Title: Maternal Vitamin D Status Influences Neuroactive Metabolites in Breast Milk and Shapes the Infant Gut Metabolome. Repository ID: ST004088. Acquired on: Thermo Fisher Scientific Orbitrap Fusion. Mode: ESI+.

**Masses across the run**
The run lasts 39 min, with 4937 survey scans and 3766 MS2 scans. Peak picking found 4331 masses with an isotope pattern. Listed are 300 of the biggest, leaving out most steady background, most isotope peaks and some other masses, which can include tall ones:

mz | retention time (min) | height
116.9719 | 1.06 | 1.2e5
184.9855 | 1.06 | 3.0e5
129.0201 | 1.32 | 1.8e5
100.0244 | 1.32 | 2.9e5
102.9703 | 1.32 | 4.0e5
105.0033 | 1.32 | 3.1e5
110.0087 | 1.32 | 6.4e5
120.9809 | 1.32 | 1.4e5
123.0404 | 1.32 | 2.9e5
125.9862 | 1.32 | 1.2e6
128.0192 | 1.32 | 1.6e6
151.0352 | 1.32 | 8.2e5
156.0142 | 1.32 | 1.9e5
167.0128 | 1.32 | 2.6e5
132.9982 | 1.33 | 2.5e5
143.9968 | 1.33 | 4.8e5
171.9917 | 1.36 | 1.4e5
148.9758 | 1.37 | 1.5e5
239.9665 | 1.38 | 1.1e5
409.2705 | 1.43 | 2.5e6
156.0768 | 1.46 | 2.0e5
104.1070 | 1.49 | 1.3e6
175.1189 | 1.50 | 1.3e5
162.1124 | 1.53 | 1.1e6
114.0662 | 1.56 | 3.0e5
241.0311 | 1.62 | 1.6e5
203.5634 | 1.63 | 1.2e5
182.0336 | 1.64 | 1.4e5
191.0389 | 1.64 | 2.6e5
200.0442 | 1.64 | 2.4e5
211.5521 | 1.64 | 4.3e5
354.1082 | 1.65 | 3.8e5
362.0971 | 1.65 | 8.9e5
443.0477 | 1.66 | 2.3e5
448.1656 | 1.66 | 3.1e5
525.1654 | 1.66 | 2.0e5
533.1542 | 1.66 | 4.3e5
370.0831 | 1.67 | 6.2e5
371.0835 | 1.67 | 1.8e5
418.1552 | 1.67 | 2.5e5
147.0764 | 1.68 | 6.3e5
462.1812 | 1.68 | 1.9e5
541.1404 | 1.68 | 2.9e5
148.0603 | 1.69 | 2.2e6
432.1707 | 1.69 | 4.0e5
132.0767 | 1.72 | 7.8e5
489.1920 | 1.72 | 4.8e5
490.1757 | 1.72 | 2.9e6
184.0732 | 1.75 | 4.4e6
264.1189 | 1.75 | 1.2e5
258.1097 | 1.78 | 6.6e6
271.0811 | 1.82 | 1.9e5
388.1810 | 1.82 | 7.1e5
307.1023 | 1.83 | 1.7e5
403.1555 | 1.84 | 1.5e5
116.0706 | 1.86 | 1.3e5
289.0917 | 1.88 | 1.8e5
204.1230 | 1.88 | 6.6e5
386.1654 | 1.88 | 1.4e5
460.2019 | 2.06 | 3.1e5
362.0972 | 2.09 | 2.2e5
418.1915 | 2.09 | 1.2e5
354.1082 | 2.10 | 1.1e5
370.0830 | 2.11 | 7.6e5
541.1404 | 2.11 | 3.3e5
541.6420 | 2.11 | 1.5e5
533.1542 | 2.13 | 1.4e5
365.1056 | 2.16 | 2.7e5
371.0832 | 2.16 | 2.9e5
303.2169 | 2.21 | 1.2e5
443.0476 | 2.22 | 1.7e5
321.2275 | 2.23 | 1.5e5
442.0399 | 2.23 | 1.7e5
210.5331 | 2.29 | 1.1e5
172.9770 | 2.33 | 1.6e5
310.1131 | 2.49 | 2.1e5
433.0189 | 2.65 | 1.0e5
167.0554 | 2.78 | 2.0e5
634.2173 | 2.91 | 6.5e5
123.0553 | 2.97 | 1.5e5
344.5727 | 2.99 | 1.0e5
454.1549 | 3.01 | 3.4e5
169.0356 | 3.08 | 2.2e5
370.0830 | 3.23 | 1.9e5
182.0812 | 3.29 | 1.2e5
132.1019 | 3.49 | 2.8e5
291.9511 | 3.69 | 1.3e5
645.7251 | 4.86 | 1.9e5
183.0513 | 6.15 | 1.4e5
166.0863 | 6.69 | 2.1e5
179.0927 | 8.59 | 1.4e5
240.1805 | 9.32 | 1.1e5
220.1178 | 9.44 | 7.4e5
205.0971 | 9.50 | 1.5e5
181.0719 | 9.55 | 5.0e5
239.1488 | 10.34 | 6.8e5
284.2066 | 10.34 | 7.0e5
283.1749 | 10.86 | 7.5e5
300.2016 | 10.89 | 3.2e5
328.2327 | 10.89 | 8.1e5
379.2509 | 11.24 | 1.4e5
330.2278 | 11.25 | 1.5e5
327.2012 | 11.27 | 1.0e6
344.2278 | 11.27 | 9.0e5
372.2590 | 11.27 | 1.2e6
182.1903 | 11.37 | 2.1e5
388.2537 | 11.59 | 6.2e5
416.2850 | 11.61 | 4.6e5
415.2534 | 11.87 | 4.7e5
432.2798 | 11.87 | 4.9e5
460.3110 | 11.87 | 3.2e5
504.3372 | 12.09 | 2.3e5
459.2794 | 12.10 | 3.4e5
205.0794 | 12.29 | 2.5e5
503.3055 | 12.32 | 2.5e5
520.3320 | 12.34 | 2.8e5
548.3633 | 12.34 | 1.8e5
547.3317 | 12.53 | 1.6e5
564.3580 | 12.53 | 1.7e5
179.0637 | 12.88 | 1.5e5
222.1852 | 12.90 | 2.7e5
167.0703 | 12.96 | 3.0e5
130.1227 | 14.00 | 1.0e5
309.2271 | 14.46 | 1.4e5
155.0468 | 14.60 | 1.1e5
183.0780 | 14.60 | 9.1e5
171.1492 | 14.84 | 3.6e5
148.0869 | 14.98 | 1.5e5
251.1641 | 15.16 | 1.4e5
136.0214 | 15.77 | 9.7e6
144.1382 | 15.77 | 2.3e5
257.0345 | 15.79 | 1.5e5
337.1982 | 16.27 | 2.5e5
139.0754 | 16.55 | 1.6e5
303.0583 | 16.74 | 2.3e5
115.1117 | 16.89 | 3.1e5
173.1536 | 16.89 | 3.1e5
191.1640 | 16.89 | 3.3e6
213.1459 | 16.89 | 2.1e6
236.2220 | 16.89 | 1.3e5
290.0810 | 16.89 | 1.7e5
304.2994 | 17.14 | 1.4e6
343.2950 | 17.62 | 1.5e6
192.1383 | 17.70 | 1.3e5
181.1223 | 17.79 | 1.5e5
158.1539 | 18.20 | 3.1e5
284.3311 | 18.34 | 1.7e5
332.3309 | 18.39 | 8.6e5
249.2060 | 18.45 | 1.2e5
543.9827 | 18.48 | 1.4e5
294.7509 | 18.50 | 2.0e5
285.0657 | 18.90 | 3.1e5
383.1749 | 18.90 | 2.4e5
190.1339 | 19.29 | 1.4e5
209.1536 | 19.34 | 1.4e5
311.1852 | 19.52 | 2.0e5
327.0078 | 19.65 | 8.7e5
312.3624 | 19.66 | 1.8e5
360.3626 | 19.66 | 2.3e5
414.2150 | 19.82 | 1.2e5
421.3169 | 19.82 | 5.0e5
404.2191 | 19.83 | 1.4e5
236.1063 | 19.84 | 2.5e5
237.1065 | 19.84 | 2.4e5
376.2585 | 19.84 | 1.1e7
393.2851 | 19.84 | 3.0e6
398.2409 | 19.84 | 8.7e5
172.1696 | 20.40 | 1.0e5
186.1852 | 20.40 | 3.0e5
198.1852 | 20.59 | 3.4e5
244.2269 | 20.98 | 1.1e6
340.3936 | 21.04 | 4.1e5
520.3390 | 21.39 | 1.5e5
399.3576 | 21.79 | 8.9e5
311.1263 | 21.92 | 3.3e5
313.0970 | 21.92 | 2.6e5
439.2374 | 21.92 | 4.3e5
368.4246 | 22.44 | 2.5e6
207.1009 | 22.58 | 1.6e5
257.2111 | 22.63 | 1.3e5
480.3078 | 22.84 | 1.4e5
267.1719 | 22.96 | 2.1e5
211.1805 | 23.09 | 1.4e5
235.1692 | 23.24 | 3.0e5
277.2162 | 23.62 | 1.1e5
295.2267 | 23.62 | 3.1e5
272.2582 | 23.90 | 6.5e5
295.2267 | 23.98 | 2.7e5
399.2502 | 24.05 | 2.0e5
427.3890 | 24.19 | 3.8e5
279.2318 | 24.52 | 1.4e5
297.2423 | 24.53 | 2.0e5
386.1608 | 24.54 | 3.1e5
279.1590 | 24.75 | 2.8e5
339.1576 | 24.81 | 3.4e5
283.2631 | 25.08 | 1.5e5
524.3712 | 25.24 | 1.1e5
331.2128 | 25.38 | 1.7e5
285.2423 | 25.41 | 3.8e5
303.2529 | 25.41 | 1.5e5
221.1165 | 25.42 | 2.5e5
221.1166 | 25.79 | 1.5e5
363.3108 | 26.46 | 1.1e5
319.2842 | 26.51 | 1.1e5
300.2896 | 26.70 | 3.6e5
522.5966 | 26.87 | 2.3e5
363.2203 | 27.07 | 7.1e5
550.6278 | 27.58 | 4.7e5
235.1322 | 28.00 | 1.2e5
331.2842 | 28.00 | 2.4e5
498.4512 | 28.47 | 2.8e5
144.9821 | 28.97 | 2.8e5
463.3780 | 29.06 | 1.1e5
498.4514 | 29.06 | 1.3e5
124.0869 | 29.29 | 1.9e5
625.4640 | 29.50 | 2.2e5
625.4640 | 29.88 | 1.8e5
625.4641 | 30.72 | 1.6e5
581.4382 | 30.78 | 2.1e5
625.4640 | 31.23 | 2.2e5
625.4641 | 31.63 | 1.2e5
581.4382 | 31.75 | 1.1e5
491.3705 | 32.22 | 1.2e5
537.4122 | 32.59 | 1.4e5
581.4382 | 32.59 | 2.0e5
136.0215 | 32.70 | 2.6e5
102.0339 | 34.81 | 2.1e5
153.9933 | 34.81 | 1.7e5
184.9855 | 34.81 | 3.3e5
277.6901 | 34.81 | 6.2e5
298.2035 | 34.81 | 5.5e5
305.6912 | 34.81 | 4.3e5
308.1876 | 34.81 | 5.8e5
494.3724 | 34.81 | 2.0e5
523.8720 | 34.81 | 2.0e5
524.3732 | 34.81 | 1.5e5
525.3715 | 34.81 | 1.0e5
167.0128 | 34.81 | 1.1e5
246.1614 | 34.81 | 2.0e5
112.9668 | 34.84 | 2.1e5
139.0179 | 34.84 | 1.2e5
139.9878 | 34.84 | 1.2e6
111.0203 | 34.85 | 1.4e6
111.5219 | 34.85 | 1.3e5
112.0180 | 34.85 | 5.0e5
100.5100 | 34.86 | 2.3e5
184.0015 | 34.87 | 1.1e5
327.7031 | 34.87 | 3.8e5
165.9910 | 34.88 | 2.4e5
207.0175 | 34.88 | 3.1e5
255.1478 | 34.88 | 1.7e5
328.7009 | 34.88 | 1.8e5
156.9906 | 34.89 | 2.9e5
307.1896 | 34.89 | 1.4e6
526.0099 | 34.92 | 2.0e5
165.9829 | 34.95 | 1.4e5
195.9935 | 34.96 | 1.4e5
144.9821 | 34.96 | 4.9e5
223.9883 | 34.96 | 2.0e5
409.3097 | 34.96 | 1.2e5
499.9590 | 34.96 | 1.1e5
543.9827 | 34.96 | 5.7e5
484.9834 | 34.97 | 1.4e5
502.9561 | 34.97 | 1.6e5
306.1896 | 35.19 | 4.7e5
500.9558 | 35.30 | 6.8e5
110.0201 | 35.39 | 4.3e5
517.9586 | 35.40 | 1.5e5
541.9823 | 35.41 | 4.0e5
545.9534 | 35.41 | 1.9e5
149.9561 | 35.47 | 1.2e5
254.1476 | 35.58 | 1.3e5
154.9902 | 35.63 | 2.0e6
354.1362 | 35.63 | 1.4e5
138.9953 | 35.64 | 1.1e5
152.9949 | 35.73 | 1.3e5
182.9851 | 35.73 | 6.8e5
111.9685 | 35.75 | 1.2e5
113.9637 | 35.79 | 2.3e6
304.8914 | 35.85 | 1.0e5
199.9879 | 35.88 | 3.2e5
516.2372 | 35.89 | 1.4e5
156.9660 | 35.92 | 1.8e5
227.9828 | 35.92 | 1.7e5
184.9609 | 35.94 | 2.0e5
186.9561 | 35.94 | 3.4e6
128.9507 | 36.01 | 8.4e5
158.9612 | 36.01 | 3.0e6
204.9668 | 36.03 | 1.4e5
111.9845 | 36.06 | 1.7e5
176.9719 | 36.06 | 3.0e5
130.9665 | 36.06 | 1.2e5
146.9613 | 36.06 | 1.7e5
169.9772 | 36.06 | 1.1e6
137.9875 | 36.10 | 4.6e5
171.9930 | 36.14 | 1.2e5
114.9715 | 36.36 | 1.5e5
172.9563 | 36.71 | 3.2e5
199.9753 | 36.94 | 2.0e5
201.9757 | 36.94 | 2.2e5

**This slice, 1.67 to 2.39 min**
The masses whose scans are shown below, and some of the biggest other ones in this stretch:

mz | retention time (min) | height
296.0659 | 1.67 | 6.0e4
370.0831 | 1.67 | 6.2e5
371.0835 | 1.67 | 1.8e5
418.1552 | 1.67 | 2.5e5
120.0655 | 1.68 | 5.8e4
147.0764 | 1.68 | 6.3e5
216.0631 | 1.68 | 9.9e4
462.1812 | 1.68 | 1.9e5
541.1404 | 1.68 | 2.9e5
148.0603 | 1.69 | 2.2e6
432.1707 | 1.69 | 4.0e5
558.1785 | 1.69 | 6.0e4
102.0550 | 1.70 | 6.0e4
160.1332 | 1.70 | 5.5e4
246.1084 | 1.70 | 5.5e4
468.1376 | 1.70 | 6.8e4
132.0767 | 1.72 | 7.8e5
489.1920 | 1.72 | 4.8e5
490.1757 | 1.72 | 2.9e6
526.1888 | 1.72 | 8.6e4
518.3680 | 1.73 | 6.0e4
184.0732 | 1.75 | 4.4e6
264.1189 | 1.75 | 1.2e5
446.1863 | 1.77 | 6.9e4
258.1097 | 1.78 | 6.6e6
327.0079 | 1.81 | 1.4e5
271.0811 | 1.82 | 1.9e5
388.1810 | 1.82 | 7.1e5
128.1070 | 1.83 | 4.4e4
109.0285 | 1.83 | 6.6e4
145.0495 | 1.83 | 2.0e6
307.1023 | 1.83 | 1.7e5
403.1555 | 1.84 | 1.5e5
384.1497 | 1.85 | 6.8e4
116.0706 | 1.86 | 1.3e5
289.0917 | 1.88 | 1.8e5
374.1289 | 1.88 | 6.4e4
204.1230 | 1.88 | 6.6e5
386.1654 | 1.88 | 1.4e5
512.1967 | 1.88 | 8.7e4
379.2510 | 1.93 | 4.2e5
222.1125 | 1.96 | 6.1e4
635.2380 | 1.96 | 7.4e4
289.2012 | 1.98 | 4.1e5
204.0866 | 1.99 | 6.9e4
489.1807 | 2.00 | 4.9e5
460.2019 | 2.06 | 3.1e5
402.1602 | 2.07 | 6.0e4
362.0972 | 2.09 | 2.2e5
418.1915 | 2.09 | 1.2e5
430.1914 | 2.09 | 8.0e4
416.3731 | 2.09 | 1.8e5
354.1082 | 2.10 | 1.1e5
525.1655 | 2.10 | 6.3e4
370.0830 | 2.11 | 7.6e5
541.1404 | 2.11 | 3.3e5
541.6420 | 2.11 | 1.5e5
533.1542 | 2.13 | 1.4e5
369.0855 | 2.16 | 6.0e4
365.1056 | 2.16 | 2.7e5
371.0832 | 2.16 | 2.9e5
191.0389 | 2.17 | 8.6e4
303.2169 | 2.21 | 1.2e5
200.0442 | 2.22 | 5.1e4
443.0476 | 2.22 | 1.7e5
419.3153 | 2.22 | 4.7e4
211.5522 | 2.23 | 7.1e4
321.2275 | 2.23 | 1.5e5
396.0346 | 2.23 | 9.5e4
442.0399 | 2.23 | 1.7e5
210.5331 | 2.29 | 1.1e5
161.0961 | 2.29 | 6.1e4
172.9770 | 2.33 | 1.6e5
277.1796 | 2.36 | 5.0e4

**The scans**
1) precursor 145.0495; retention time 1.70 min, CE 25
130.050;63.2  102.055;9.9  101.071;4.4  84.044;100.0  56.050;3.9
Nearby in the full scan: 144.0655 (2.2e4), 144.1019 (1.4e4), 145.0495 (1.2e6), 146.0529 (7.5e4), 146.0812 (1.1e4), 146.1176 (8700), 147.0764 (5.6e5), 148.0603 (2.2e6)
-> The ion is C6H9O4+. This scan alone may not settle the call. Some main peaks are unassigned, so the spectrum may be mixed.

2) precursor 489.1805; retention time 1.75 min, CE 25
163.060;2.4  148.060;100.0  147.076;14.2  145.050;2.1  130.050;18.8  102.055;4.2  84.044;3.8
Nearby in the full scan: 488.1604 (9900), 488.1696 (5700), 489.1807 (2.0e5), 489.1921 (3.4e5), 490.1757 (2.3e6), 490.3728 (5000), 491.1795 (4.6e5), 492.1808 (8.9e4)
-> Ranked ion formulas (unconfirmed): C31H25N2O4+ 0.55; C19H29N4O11+ 0.09. Top candidate: [M+H]+ of C31H24N2O4. Under C31H25N2O4+: peaks explained: 148.060 C5H10NO4+, 147.076 C5H11N2O3+, 130.050 C5H8NO3+, 102.055 C4H8NO2+. The spectrum may be mixed.

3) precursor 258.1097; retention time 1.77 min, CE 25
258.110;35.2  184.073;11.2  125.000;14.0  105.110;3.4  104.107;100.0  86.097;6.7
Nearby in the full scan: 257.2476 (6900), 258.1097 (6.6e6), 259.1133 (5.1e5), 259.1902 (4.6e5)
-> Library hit: Glycero-3-phosphocholine; C8H20NO6P; [M+H]+; C[N+](C)(C)CCOP(=O)([O-])OCC(O)CO.
Assigned peaks:
258.110 C8H21NO6P+ precursor
184.073 C5H15NO4P+ (C3H6O2 lost)
125.000 C2H6O4P+
104.107 C5H14NO+
86.097 C5H12N+

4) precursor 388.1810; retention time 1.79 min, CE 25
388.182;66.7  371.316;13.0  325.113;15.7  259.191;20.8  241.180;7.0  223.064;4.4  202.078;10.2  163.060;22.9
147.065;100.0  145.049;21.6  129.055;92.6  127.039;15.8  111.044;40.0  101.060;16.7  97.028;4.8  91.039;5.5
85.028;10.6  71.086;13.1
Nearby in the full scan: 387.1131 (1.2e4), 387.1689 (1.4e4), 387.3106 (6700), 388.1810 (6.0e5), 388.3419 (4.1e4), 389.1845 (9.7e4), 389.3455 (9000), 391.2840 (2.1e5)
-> Likely formula C14H26O11 ([M+NH4]+, ion C14H30NO11+).
Assigned peaks:
388.182 C14H30NO11+ precursor
325.113 C12H21O10+
163.060 C6H11O5+
147.065 C6H11O4+
145.049 C6H9O4+
129.055 C6H9O3+
127.039 C6H7O3+
111.044 C6H7O2+
101.060 C5H9O2+
97.028 C5H5O2+
91.039 C3H7O3+
85.028 C4H5O2+
71.086 C5H11+

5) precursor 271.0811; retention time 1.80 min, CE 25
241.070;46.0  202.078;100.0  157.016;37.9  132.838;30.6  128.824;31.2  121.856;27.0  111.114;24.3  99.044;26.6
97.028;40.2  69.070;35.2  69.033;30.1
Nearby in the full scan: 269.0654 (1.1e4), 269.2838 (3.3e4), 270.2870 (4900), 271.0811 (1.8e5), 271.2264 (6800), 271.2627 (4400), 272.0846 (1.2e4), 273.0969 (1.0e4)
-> Best ion formula, uncertain: C12H15O7+. This ion alone may not settle the call. Some main peaks are unassigned, so the spectrum may be mixed.

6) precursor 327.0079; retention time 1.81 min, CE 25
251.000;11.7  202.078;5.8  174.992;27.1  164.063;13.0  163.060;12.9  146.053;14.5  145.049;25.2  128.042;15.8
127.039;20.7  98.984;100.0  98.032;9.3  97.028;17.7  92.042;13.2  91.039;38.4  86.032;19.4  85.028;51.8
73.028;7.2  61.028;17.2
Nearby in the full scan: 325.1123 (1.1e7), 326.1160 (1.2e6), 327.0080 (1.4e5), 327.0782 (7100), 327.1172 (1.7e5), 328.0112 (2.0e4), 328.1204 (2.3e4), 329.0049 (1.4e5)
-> Fragments with one fitting formula: 97.028 C5H5O2+, 91.039 C3H7O3+, 85.028 C4H5O2+, 73.028 C3H5O2+, 61.028 C2H5O2+. Ranked ion formulas (unconfirmed): C7H13NaO11P+ 0.09. The spectrum may be mixed.

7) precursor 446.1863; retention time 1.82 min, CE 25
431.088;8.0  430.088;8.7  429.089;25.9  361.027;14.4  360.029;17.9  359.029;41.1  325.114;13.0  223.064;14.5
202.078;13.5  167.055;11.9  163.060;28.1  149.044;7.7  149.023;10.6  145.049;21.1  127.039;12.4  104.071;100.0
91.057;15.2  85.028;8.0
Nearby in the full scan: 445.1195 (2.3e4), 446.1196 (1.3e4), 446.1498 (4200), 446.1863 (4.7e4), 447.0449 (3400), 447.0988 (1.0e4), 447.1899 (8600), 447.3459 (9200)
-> Best ion formula, uncertain: C16H32NO13+.
Assigned peaks:
325.114 C12H21O10+
167.055 C5H11O6+
163.060 C6H11O5+
149.044 C5H9O5+
149.023 C8H5O3+
145.049 C6H9O4+
127.039 C6H7O3+
85.028 C4H5O2+

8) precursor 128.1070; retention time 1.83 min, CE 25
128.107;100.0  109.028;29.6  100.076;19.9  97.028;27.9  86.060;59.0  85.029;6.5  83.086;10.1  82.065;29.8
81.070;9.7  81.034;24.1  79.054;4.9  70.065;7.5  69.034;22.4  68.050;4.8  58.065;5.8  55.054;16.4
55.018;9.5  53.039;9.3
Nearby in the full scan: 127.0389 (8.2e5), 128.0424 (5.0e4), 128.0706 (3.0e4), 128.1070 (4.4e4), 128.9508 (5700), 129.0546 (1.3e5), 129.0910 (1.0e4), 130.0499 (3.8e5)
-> The ion is C7H14NO+.
Assigned peaks:
128.107 C7H14NO+ precursor
100.076 C5H10NO+ (C2H4 lost)
86.060 C4H8NO+ (C3H6 lost)
83.086 C6H11+ (CH3NO lost)
82.065 C5H8N+ (C2H6O lost)
81.070 C6H9+ (CH5NO lost)
79.054 C6H7+
70.065 C4H8N+ (C3H6O lost)
69.034 C4H5O+ (C3H9N lost)
68.050 C4H6N+ (C3H8O lost)
58.065 C3H8N+ (C4H6O lost)
55.054 C4H7+ (C3H7NO lost)
55.018 C3H3O+ (C4H11N lost)
53.039 C4H5+ (C3H9NO lost)

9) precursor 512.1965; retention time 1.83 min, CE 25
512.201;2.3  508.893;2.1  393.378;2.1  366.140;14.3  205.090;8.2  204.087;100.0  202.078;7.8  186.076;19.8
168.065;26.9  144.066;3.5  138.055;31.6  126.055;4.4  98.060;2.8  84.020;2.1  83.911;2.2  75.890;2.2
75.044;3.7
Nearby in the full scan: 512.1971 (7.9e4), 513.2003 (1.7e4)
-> Tentatively globo-H, CC(=O)NC1C(O)OC(CO)C(O)C1OC1OC(CO)C(O)C(O)C1OC1OC(C)C(O)C(O)C1O or a related isomer (C20H35NO15, [M+H-H2O]+). Likely class: Organooxygen compounds.
Candidates for C20H35NO15 [M+H-H2O]+, with the chance of each:
globo-H, CC(=O)NC1C(O)OC(CO)C(O)C1OC1OC(CO)C(O)C(O)C1OC1OC(C)C(O)C(O)C1O (0.16)
Glycan Le-X Trisaccharide, CC(=O)NC1C(O)OC(CO)C(OC2OC(CO)C(O)C(O)C2O)C1OC1OC(C)C(O)C(O)C1O (0.08)
Glycan Le-A Trisaccharide, CC(=O)NC1C(O)OC(CO)C(OC2OC(C)C(O)C(O)C2O)C1OC1OC(CO)C(O)C(O)C1O (0.06)
none of these (0.70)
Assigned peaks:
512.201 C20H34NO14+ precursor
366.140 C14H24NO10+
204.087 C8H14NO5+
186.076 C8H12NO4+
168.065 C8H10NO3+
138.055 C7H8NO2+
126.055 C6H8NO2+

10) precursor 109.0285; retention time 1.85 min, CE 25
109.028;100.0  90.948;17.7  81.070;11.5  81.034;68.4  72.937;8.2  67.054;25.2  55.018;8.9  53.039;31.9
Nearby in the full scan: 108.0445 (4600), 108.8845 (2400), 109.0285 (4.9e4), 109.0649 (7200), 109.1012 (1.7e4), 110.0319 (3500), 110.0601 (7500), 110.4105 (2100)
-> Comes out with scan 1, and the two masses fit one molecule, C6H8O4, as [M+H]+ there and [M+H-2H2O]+ here. That would make the ion C6H5O2+.
Candidates, with the chance of each:
5-Hydroxymethyl-2-furancarboxaldehyde, O=Cc1ccc(CO)o1 as [M+H-H2O]+ (0.09)
pyrylium-3-carbaldehyde, O=Cc1ccc[o+]c1 as [M]+ (0.04)
1,4-benzoquinone, O=C1C=CC(=O)C=C1 as [M+H]+ (0.04)
4-oxohexa-2,5-dienoic acid, C=CC(=O)C=CC(=O)O as [M+H-H2O]+ (0.04)
none of these (0.79)
Assigned peaks:
109.028 C6H5O2+ precursor
81.034 C5H5O+ (CO lost)
55.018 C3H3O+ (C3H2O lost)
53.039 C4H5+ (C2O2 lost)

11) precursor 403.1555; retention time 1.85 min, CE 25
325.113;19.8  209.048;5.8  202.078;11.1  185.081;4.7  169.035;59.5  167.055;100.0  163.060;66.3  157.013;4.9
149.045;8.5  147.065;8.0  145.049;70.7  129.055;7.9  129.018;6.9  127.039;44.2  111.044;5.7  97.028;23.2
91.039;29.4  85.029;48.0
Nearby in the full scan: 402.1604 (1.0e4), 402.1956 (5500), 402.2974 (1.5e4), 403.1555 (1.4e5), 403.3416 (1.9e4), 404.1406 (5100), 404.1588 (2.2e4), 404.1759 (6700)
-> Fragments with one fitting formula: 147.065 C6H11O4+, 129.055 C6H9O3+, 127.039 C6H7O3+, 111.044 C6H7O2+, 97.028 C5H5O2+, 91.039 C3H7O3+, 85.029 C4H5O2+.

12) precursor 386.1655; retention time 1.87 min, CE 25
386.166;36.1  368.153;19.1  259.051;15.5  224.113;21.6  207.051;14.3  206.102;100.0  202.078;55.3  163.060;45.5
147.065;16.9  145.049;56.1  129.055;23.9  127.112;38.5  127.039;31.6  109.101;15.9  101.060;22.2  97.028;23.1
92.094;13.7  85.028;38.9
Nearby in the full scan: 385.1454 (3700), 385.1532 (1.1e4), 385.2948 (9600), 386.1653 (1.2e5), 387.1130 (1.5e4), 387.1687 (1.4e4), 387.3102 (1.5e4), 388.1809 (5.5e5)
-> Likely formula C14H27NO11 ([M+H]+, ion C14H28NO11+).
Assigned peaks:
386.166 C14H28NO11+ precursor
224.113 C8H18NO6+
207.051 C7H11O7+
206.102 C8H16NO5+
163.060 C6H11O5+
147.065 C6H11O4+
145.049 C6H9O4+
129.055 C6H9O3+
127.112 C8H15O+
127.039 C6H7O3+
109.101 C8H13+
101.060 C5H9O2+
97.028 C5H5O2+
85.028 C4H5O2+

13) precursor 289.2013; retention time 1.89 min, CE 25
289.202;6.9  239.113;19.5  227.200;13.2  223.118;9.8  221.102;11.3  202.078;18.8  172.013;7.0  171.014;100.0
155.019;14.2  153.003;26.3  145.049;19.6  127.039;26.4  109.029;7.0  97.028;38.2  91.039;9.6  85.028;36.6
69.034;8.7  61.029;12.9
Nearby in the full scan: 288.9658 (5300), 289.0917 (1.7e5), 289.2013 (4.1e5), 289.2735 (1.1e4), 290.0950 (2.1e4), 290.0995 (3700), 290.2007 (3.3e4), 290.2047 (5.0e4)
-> Fragments with one fitting formula: 91.039 C3H7O3+, 85.028 C4H5O2+, 69.034 C4H5O+, 61.029 C2H5O2+.

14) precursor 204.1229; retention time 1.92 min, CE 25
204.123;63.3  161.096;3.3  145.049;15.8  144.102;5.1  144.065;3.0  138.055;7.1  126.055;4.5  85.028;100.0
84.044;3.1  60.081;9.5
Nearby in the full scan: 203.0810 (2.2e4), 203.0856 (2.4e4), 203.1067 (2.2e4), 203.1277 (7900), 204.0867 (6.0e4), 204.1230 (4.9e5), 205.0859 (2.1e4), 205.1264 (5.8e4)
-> Level 2: Acetylcarnitine | C9H18NO4 | [M]+ | CC(=O)OC(CC(=O)O)C[N+](C)(C)C Shorthand CAR 2:0.
Assigned peaks:
204.123 C9H18NO4+ precursor
145.049 C6H9O4+ (*CC(CC(=O)O)OC(C)=O)
144.102 C7H14NO2+ (C2H4O2 lost)
85.028 C4H5O2+ acylcarnitine marker
60.081 C3H10N+ protonated trimethylamine

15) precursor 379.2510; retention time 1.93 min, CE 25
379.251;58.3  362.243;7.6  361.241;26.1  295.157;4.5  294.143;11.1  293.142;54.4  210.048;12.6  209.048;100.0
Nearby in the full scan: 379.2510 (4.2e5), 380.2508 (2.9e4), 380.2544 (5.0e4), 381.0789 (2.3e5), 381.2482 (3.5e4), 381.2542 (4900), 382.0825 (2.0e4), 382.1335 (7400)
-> Neutral losses: H2O to 361.241. Ranked ion formulas (unconfirmed): C19H39O5S+ 0.89. Top candidate: [M+H]+ of C19H38O5S. Under C19H39O5S+: fragment formulas: 361.241 C19H37O4S+, 295.157 C13H27O5S+, 293.142 C13H25O5S+, 209.048 C7H13O5S+.

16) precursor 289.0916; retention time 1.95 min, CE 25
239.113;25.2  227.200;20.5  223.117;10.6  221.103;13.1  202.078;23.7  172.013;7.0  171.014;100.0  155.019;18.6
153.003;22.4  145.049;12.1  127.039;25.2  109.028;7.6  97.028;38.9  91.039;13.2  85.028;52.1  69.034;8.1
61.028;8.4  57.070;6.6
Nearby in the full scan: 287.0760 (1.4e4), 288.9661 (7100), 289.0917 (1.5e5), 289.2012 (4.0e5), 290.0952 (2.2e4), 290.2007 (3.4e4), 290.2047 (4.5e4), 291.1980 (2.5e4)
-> This mass peaks at the same time as that of scan 1, and the two masses fit one molecule, C6H8O4, as [M+H]+ there and [2M+H]+ here. So this ion is probably C12H17O8+.
Assigned peaks:
145.049 C6H9O4+
127.039 C6H7O3+
109.028 C6H5O2+
97.028 C5H5O2+
91.039 C3H7O3+
85.028 C4H5O2+
69.034 C4H5O+
61.028 C2H5O2+
57.070 C4H9+

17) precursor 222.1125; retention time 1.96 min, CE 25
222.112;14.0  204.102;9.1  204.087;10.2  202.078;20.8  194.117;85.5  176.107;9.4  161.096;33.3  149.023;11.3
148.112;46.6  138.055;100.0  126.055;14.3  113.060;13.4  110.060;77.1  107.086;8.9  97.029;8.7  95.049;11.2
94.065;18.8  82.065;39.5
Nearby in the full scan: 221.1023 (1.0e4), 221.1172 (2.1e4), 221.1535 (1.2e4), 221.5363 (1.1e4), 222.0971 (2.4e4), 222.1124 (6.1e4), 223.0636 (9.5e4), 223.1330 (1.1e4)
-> Likely formula C12H15NO3 ([M+H]+, ion C12H16NO3+).
Candidates for C12H15NO3 [M+H]+, with the chance of each:
CCC(C)C1C(=O)OCc2ccc(C=O)n21 (0.23)
Cc1ccc(C=O)n1C1C(=O)OC(C)C1C (in silico) (0.03)
none of these (0.74)
Assigned peaks:
222.112 C12H16NO3+ precursor
204.102 C12H14NO2+ (H2O lost)
194.117 C11H16NO2+ (CO lost)
176.107 C11H14NO+ (CH2O2 lost)
161.096 C11H13O+ (CH3NO2 lost)
149.023 C8H5O3+ (C4H11N lost)
148.112 C10H14N+ (C2H2O3 lost)
138.055 C7H8NO2+ (C5H8O lost)
126.055 C6H8NO2+ (C6H8O lost)
113.060 C6H9O2+
110.060 C6H8NO+
107.086 C8H11+
97.029 C5H5O2+
95.049 C6H7O+
94.065 C6H8N+
82.065 C5H8N+

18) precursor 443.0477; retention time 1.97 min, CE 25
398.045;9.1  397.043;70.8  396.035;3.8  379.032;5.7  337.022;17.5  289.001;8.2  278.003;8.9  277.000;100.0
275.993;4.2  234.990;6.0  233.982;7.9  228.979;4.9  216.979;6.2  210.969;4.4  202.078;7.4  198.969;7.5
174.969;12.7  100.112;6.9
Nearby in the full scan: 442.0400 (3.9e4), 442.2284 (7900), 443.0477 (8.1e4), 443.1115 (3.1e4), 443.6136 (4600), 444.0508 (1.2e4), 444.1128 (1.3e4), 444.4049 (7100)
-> Neutral losses: CH2O2 to 397.043. Fragments with one fitting formula: 100.112 C6H14N+.

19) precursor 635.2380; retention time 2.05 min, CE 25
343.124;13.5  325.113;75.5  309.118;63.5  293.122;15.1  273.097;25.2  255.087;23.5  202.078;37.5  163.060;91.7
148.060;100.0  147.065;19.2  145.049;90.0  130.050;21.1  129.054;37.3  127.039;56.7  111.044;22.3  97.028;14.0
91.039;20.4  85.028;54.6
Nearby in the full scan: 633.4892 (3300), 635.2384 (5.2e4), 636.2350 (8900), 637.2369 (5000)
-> Likely formula C24H42O19 ([M+H]+, ion C24H43O19+).
Assigned peaks:
343.124 C12H23O11+
325.113 C12H21O10+
309.118 C12H21O9+
293.122 C12H21O8+
273.097 C12H17O7+
255.087 C12H15O6+
163.060 C6H11O5+
147.065 C6H11O4+
145.049 C6H9O4+
129.054 C6H9O3+
127.039 C6H7O3+
111.044 C6H7O2+
97.028 C5H5O2+
91.039 C3H7O3+
85.028 C4H5O2+

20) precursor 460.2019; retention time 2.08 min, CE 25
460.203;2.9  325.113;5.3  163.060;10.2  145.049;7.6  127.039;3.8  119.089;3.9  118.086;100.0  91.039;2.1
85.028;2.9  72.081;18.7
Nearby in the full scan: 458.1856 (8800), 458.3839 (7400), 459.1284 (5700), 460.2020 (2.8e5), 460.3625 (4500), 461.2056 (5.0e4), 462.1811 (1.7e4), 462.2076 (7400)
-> Level 4: C17H34NO13+.
Assigned peaks:
460.203 C17H34NO13+ precursor
325.113 C12H21O10+
163.060 C6H11O5+
145.049 C6H9O4+

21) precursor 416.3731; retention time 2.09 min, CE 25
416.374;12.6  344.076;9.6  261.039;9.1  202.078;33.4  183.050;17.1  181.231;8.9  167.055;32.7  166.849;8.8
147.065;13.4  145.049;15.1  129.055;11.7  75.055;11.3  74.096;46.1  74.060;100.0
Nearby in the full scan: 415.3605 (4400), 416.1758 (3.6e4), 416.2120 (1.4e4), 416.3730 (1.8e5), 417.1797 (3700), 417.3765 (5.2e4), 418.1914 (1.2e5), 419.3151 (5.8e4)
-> Best ion formula, uncertain: C24H50NO4+.
Assigned peaks:
416.374 C24H50NO4+ precursor
147.065 C6H11O4+
145.049 C6H9O4+
129.055 C6H9O3+
74.096 C4H12N+
74.060 C3H8NO+

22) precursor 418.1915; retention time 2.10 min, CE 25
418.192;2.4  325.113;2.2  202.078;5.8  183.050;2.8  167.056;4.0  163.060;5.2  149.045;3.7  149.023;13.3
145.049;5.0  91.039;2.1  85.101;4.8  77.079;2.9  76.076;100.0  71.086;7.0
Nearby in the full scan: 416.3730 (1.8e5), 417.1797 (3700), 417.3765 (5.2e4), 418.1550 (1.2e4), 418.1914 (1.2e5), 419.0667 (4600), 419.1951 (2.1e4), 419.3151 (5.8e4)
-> Level 4: C15H32NO12+.
Assigned peaks:
418.192 C15H32NO12+ precursor
167.056 C5H11O6+
163.060 C6H11O5+
149.023 C8H5O3+
145.049 C6H9O4+
85.101 C6H13+
71.086 C5H11+

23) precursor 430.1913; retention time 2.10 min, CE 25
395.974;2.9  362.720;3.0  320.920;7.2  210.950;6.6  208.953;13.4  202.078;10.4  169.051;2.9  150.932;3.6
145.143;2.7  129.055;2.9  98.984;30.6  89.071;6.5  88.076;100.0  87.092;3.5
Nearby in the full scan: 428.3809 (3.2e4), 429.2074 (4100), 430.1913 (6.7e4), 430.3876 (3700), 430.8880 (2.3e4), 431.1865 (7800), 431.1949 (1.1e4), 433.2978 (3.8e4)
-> Fragments with one fitting formula: 89.071 C3H9N2O+, 88.076 C4H10NO+.

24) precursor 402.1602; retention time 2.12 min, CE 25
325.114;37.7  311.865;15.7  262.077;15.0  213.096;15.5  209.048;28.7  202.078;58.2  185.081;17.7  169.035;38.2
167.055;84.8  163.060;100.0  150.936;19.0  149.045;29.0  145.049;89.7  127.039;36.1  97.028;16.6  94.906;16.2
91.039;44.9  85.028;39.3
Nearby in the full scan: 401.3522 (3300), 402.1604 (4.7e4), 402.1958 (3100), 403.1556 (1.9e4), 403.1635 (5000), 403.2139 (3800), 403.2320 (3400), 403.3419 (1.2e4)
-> Likely formula C14H24O12 ([M+NH4]+, ion C14H28NO12+).
Candidates for C14H24O12 [M+NH4]+, with the chance of each:
CC(=O)OC1OC(COC2OC(CO)C(O)C(O)C2O)C(O)C(O)C1O (0.19)
1-O-acetylmaltose, CC(=O)OC1OC(CO)C(OC2OC(CO)C(O)C(O)C2O)C(O)C1O (0.13)
CC(=O)OCC1OC(OC2OC(CO)C(O)C(O)C2O)C(O)C(O)C1O (0.04)
CC(=O)OC1OC(CO)C(O)C(O)C1OC1OC(CO)C(O)C(O)C1O (in silico) (0.03)
none of these (0.61)
Assigned peaks:
325.114 C12H21O10+ (C2H7NO2 lost)
262.077 C6H16NO10+
185.081 C9H13O4+
169.035 C4H9O7+
167.055 C5H11O6+
163.060 C6H11O5+
149.045 C5H9O5+
145.049 C6H9O4+
127.039 C6H7O3+
97.028 C5H5O2+
91.039 C3H7O3+
85.028 C4H5O2+

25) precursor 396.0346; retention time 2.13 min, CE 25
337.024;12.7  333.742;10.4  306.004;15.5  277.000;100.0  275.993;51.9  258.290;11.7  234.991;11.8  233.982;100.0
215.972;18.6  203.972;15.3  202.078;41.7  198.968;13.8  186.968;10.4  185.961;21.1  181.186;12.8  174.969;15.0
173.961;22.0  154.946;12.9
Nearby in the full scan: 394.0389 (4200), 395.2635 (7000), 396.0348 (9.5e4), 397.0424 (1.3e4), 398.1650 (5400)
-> Neutral losses: C6H10O5 to 233.982, C6H12O6 to 215.972.

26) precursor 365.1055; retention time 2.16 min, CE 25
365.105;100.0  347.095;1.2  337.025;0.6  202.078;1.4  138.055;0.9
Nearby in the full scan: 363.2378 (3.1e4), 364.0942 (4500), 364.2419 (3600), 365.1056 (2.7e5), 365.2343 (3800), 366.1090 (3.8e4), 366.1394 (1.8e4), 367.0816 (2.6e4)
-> The ion is C12H22NaO11+. This scan alone may not settle the call.

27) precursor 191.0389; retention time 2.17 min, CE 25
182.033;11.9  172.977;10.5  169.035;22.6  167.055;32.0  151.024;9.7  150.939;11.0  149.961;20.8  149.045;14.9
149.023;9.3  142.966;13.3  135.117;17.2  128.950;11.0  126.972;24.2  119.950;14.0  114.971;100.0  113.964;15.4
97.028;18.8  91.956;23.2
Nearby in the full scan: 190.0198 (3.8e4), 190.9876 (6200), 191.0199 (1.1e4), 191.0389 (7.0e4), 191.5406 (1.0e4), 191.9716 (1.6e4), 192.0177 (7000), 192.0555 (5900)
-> Reads as inorganic or metal-containing ion.

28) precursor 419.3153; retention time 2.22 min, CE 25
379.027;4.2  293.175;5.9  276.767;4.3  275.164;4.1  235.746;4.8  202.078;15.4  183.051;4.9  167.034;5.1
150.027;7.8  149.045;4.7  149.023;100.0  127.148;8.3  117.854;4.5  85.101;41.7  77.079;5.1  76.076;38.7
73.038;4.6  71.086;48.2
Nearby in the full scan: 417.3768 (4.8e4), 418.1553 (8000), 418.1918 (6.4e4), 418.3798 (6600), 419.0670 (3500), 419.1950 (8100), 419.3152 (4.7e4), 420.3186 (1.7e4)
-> Likely Diisononyl phthalate, CC(C)CCCCCCOC(=O)c1ccccc1C(=O)OCCCCCCC(C)C or a close isomer (C26H42O4, [M+H]+).
Candidates for C26H42O4 [M+H]+, with the chance of each:
Diisononyl phthalate, CC(C)CCCCCCOC(=O)c1ccccc1C(=O)OCCCCCCC(C)C (0.20)
Bis(3,5,5-trimethylhexyl) phthalate, CC(CCOC(=O)c1ccccc1C(=O)OCCC(C)CC(C)(C)C)CC(C)(C)C (0.09)
bis(2,4-dimethylheptyl) benzene-1,2-dicarboxylate, CCCC(C)CC(C)COC(=O)c1ccccc1C(=O)OCC(C)CC(C)CCC (0.05)
Dinonyl phthalate, CCCCCCCCCOC(=O)c1ccccc1C(=O)OCCCCCCCCC (0.04)
none of these (0.62)
Assigned peaks:
293.175 C17H25O4+
275.164 C17H23O3+
167.034 C8H7O4+
149.023 C8H5O3+
127.148 C9H19+
85.101 C6H13+
71.086 C5H11+

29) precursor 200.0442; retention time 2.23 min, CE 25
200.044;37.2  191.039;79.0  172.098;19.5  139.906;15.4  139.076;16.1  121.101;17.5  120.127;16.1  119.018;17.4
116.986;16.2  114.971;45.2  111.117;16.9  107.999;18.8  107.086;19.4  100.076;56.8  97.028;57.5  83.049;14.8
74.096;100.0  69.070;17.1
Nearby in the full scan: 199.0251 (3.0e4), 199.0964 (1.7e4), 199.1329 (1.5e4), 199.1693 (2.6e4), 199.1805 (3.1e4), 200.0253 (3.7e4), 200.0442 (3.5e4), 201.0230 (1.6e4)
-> Fragments with one fitting formula: 97.028 C5H5O2+. The spectrum may be mixed.

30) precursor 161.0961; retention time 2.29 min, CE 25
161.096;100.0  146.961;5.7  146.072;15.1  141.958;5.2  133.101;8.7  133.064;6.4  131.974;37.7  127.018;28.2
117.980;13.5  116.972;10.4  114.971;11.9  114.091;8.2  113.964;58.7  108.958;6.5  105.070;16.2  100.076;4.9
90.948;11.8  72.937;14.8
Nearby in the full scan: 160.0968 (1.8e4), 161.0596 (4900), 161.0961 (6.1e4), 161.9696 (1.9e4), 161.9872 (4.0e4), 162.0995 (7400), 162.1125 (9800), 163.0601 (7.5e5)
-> Best ion formula, uncertain: C11H13O+. This spectrum alone may not be enough to confirm it. Some main peaks are unassigned, so the spectrum may be mixed.

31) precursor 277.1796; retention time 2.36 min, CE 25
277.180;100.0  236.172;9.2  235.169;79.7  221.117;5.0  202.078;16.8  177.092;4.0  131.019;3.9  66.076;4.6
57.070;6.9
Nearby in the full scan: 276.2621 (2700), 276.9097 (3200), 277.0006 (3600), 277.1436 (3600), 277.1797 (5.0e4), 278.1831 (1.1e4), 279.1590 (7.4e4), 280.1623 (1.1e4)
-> Best ion formula, uncertain: C17H25O3+.
Candidates for C17H24O3 [M+H]+, with the chance of each:
(2,6-ditert-butyl-4-formylphenyl) acetate, CC(=O)Oc1c(C(C)(C)C)cc(C=O)cc1C(C)(C)C (0.22)
(3,6-ditert-butyl-2-formylphenyl) acetate, CC(=O)Oc1c(C(C)(C)C)ccc(C(C)(C)C)c1C=O (0.10)
[3-(3,5,5-trimethylhexanoyl)phenyl] acetate, CC(=O)Oc1cccc(C(=O)CC(C)CC(C)(C)C)c1 (0.07)
none of these (0.61)
Assigned peaks:
277.180 C17H25O3+ precursor
235.169 C15H23O2+ (C2H2O lost)
221.117 C13H17O3+ (C4H8 lost)
177.092 C11H13O2+
57.070 C4H9+

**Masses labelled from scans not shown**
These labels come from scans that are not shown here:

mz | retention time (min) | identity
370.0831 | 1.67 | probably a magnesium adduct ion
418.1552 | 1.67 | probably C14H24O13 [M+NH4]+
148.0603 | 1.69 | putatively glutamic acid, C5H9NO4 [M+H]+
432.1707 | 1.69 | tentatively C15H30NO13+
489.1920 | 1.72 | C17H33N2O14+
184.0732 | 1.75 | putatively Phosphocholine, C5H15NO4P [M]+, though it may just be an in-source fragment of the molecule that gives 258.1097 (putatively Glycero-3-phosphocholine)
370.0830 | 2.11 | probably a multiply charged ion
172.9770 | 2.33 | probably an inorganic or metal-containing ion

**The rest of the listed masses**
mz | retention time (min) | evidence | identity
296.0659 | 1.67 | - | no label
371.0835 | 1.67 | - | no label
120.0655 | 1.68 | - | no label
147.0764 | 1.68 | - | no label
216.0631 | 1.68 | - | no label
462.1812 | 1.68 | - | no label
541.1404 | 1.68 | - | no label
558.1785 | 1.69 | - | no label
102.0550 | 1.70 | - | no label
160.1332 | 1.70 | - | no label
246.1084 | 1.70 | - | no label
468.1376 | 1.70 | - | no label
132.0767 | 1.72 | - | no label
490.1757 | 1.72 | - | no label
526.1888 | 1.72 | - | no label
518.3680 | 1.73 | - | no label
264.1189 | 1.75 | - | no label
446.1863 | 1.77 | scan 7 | tentatively C16H32NO13+
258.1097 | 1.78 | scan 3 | putatively Glycero-3-phosphocholine, C8H20NO6P [M+H]+
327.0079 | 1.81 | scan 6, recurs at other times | no label (perhaps background, or a peak's tail)
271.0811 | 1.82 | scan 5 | tentatively C12H15O7+ (the spectrum may be mixed)
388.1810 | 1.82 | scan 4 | probably C14H26O11 [M+NH4]+
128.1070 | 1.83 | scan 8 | C7H14NO+
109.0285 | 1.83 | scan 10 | C6H5O2+
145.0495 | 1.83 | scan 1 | probably C6H9O4+ (the spectrum may be mixed)
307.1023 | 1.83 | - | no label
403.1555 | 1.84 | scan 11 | no label
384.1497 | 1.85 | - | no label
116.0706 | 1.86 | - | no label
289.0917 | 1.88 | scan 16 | C12H17O8+
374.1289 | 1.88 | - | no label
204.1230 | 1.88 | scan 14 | putatively Acetylcarnitine, C9H18NO4 [M]+
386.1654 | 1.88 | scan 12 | probably C14H27NO11 [M+H]+
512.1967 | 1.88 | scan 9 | tentatively globo-H or an isomer, C20H35NO15 [M+H-H2O]+
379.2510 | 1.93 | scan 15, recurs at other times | no label (perhaps background, or a peak's tail)
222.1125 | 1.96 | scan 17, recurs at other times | probably C12H15NO3 [M+H]+ (perhaps background, or a peak's tail)
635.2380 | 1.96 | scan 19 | probably C24H42O19 [M+H]+
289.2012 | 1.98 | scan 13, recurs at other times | no label (perhaps background, or a peak's tail)
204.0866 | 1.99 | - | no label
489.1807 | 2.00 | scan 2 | no label
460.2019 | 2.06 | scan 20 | C17H34NO13+
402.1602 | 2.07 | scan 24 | probably C14H24O12 [M+NH4]+
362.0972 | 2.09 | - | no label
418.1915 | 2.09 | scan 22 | C15H32NO12+
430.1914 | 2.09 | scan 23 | no label
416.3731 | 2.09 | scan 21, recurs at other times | tentatively C24H50NO4+ (perhaps background, or a peak's tail)
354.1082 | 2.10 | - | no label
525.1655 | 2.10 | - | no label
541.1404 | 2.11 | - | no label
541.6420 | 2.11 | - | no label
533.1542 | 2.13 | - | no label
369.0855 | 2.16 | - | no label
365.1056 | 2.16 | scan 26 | probably C12H22NaO11+
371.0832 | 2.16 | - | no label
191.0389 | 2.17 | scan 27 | probably an inorganic or metal-containing ion
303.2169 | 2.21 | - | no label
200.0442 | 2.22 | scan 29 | no label
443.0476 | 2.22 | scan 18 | no label
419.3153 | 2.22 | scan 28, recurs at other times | likely Diisononyl phthalate or an isomer, C26H42O4 [M+H]+, usually a lab contaminant (perhaps background, or a peak's tail)
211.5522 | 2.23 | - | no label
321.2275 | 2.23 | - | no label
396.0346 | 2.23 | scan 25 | no label
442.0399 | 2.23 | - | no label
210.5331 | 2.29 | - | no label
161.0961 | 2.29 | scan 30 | tentatively C11H13O+ (the spectrum may be mixed)
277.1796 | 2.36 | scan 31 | tentatively C17H25O3+